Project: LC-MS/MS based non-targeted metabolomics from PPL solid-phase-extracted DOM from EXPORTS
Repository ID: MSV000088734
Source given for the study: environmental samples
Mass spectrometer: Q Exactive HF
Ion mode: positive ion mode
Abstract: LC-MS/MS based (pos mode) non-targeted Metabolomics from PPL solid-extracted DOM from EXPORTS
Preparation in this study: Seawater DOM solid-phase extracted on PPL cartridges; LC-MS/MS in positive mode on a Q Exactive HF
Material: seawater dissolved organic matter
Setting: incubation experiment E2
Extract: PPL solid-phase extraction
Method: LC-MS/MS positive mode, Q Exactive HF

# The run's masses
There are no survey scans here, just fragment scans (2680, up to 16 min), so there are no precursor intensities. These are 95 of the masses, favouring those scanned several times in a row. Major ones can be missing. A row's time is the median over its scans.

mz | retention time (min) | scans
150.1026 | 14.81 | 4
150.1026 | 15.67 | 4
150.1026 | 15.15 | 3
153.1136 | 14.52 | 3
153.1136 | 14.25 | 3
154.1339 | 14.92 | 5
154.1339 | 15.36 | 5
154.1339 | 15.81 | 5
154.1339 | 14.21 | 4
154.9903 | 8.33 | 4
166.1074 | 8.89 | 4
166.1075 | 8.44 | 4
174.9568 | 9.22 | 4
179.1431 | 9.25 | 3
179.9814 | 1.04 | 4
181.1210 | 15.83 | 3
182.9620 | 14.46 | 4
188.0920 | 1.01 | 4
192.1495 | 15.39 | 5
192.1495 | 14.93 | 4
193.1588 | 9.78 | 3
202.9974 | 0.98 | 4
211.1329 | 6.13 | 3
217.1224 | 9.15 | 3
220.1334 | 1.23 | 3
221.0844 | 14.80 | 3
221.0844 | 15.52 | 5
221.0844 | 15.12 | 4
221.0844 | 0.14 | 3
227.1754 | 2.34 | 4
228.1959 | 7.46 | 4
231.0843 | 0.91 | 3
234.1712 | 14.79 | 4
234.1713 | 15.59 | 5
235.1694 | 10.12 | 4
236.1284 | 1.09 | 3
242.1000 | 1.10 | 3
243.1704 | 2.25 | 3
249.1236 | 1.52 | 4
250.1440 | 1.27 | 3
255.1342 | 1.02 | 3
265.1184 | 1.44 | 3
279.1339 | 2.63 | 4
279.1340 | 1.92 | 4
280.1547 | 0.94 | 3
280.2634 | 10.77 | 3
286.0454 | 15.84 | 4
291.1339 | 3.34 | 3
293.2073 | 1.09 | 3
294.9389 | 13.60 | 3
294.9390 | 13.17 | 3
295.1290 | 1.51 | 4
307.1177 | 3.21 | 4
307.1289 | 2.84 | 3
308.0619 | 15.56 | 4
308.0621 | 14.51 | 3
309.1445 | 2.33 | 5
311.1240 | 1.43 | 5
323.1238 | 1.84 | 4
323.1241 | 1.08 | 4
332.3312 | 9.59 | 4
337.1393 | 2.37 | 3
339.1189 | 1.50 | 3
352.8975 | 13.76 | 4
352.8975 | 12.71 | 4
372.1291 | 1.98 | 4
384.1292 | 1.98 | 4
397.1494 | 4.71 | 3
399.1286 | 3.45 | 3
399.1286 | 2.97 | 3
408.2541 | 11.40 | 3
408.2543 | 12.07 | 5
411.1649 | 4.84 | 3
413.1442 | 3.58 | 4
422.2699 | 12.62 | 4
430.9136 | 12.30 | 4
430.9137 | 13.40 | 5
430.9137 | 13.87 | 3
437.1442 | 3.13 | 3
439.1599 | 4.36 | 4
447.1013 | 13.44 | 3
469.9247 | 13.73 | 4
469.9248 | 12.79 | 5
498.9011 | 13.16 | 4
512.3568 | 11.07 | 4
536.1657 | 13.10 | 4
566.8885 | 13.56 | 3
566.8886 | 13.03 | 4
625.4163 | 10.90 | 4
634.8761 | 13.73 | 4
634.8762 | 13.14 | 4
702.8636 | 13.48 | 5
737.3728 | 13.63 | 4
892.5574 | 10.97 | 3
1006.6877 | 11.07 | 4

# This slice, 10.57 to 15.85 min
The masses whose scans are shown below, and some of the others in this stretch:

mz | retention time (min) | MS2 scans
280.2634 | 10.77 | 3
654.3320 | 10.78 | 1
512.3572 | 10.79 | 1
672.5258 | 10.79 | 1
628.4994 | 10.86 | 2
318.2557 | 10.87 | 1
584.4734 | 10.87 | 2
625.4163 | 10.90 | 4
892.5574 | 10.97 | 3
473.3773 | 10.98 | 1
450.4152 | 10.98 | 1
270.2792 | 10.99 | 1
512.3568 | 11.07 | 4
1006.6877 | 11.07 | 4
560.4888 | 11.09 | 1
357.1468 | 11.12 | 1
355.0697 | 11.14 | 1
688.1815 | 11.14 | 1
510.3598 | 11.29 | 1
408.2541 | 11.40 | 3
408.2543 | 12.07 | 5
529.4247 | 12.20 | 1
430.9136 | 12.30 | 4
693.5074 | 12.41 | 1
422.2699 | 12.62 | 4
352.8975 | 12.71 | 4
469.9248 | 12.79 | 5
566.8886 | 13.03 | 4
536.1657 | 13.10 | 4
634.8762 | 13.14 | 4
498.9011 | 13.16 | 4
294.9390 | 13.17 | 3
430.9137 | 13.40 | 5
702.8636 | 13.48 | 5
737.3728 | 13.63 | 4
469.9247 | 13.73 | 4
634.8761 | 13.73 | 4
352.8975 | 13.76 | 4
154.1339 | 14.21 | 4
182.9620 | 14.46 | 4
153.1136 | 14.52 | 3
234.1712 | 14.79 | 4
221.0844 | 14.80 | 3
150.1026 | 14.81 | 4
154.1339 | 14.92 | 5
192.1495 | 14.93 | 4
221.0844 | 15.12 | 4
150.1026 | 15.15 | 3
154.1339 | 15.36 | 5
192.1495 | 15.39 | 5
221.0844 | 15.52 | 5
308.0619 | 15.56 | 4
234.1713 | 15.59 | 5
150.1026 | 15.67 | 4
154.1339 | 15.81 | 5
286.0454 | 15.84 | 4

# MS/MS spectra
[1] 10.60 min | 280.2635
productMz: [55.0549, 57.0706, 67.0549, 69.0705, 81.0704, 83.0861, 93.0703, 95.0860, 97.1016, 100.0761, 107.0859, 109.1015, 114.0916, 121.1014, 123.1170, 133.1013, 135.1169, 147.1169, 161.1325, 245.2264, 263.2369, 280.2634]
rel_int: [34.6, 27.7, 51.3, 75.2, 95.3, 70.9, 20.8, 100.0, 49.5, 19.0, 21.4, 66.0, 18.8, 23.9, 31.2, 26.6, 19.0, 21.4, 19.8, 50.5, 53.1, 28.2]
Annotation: A weak lead: FA 18:2 amide, C18H33NO, [M+H]+. Confidence 0.66.

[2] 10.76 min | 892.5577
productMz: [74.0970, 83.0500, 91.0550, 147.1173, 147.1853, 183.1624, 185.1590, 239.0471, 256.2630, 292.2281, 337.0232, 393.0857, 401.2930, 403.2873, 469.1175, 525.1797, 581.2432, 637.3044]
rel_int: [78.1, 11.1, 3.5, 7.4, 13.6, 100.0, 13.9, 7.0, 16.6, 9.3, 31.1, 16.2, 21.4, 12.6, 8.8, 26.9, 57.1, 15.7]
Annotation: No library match. No formula scored well. Low-mass fragments fit 147.1173 C11H15+, 74.0970 C4H12N+.

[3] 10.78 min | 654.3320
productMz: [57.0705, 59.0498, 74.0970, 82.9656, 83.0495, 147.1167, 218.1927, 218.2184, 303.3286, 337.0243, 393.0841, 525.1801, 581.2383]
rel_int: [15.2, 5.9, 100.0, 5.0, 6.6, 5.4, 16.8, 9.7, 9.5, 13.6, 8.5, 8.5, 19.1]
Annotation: Best ion formula, uncertain: C33H54NO8P2+. This scan alone may not settle the call. Confidence 0.76.

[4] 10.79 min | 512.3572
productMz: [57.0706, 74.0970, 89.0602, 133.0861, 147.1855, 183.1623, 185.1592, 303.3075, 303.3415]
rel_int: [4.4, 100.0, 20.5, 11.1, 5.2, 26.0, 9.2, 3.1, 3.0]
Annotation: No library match. No formula scored well. Low-mass fragments fit 133.0861 C6H13O3+, 89.0602 C4H9O2+, 74.0970 C4H12N+. Possible markers: 89.0602 (polyethylene glycol unit).

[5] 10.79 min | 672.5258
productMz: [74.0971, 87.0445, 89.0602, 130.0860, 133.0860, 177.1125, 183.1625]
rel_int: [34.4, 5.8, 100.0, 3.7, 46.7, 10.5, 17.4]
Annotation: Best ion formula, uncertain: C34H74NO11+. Confidence 0.87.

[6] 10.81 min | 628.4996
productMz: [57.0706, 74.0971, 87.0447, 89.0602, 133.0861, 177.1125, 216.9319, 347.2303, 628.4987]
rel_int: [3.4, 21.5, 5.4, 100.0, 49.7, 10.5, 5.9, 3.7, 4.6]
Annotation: Best ion formula, uncertain: C32H70NO10+. Confidence 0.88. Class: Organooxygen compounds.

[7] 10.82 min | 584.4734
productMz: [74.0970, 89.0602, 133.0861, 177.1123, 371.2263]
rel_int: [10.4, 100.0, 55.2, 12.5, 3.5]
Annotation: Tentatively CCCCCCCCCCCCCCOCCOCCOCCOCCOCCOCCOCCOCCO or a related isomer (C30H62O9, [M+NH4]+). Confidence 0.59.

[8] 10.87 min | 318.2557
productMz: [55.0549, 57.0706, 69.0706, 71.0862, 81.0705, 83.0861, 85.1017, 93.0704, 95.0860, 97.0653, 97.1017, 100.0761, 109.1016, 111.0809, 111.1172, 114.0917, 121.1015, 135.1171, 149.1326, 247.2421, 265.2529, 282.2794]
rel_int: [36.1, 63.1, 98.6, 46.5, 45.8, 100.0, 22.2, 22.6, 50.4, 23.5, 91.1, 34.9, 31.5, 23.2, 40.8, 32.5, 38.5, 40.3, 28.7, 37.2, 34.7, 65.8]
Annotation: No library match. No formula scored well. Precursor loses HCl to 282.2794. Low-mass fragments fit 97.1017 C7H13+, 95.0860 C7H11+, 83.0861 C6H11+, 71.0862 C5H11+, 69.0706 C5H9+.

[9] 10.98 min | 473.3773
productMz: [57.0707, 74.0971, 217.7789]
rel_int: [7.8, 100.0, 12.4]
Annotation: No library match. Candidate ion formulas, none certain: C26H53N2O3S+ 0.14. Low-mass fragments fit 74.0971 C4H12N+.

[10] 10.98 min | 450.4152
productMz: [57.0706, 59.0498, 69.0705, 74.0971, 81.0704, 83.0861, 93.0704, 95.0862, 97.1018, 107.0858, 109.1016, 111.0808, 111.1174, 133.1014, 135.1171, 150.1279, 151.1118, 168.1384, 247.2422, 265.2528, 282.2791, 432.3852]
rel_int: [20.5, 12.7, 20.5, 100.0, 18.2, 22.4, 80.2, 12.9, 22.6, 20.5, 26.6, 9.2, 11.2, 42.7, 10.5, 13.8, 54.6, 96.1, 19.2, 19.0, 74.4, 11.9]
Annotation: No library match. No formula scored well. Low-mass fragments fit 168.1384 C10H18NO+, 151.1118 C10H15O+, 133.1014 C10H13+, 93.0704 C7H9+, 74.0971 C4H12N+.

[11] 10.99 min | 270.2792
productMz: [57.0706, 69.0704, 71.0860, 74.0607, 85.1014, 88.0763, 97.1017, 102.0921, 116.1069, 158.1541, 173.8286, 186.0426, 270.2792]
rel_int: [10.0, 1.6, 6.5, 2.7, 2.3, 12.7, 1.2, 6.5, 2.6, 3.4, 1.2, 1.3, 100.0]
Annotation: Tentatively Heptadecanamide, CCCCCCCCCCCCCCCCC(N)=O or a related isomer (C17H35NO, [M+H]+). Confidence 0.58.

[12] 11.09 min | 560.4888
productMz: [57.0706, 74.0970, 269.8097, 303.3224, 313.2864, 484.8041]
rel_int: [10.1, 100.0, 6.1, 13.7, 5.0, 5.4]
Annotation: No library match. Candidate ion formulas, none certain: C32H66NO6+ 0.52. Low-mass fragments fit 74.0970 C4H12N+.

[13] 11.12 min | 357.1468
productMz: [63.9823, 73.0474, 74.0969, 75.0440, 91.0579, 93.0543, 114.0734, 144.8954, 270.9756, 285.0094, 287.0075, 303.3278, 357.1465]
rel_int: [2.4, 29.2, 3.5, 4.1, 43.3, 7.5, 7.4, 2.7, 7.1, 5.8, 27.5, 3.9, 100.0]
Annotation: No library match. No formula scored well. Low-mass fragments fit 75.0440 C3H7O2+, 74.0969 C4H12N+.

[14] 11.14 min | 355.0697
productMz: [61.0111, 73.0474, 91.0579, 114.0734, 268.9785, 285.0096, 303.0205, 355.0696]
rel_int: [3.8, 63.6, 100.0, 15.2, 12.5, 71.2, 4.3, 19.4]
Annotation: Reads as siloxane background ion. Confidence 0.95.

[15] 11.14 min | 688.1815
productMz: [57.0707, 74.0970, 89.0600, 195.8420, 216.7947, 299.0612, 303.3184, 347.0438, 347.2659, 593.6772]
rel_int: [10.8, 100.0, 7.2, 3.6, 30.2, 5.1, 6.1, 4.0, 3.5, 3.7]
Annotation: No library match. No formula scored well. Low-mass fragments fit 89.0600 C4H9O2+, 74.0970 C4H12N+.

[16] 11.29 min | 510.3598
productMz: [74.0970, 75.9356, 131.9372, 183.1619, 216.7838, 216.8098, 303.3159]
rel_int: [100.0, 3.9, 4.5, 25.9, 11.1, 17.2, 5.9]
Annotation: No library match. Candidate ion formulas, none certain: C29H52NO4S+ 0.17. Low-mass fragments fit 74.0970 C4H12N+.

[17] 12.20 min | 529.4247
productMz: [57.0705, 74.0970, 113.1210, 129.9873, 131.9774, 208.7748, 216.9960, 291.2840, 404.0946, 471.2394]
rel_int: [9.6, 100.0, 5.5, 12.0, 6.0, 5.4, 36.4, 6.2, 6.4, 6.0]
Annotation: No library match. No formula scored well. Low-mass fragments fit 74.0970 C4H12N+, 57.0705 C4H9+.

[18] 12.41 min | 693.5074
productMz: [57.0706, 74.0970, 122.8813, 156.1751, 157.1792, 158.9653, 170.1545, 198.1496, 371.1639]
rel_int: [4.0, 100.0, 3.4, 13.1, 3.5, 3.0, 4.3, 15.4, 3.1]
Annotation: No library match. No formula scored well. Low-mass fragments fit 156.1751 C10H22N+, 74.0970 C4H12N+.

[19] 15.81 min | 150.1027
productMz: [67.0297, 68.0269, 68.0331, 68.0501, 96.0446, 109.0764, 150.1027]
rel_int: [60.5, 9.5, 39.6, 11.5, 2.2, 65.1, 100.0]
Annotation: Composition C8H12N3+; not identified further. This scan alone may not settle the call. Confidence 0.97.

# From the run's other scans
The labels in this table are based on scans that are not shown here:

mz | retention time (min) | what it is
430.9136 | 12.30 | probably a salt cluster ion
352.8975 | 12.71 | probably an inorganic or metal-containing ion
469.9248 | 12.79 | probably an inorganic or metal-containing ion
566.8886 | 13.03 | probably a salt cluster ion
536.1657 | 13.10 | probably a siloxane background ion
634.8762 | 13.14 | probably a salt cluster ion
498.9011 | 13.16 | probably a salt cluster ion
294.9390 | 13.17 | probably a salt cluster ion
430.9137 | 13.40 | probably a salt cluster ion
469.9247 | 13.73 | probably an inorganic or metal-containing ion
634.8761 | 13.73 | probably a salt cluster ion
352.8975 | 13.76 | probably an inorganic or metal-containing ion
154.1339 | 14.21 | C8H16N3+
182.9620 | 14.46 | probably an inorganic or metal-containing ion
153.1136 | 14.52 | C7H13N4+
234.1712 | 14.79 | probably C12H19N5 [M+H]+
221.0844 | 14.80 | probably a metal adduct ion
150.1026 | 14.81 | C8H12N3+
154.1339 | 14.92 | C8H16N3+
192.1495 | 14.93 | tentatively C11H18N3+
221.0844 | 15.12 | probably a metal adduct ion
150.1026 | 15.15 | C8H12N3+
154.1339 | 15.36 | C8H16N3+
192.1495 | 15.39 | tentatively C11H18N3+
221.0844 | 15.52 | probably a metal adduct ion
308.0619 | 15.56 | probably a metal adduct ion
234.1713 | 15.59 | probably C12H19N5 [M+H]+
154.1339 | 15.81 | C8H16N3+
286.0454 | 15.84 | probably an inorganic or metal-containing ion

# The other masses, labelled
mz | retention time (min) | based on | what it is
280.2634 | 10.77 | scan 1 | tentatively FA 18:2 amide, C18H33NO [M+H]+
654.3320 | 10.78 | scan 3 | tentatively C33H54NO8P2+
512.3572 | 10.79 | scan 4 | not assigned
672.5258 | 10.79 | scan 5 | tentatively C34H74NO11+, in a PEG-type series, so probably a contaminant
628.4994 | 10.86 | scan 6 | tentatively C32H70NO10+, in a PEG-type series, so probably a contaminant
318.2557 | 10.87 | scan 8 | not assigned
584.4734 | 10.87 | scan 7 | tentatively CCCCCCCCCCCCCCOCCOCCOCCOCCOCCOCCOCCOCCO or an isomer, C30H62O9 [M+NH4]+, usually a lab contaminant
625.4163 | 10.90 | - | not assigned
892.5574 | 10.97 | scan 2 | not assigned
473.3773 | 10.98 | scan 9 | not assigned
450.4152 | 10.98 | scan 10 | not assigned
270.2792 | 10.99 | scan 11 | tentatively Heptadecanamide or an isomer, C17H35NO [M+H]+, usually a lab contaminant
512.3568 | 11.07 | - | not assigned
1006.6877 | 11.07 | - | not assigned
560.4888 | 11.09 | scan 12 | not assigned
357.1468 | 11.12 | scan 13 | not assigned
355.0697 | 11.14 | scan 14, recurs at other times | probably a siloxane background ion (perhaps background, or a peak's tail)
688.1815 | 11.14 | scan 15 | not assigned
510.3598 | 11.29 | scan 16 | not assigned
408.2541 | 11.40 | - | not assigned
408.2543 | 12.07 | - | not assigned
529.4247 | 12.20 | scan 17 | not assigned
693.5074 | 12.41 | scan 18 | not assigned
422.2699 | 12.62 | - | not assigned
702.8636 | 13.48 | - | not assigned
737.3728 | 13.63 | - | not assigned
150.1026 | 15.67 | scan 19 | probably C8H12N3+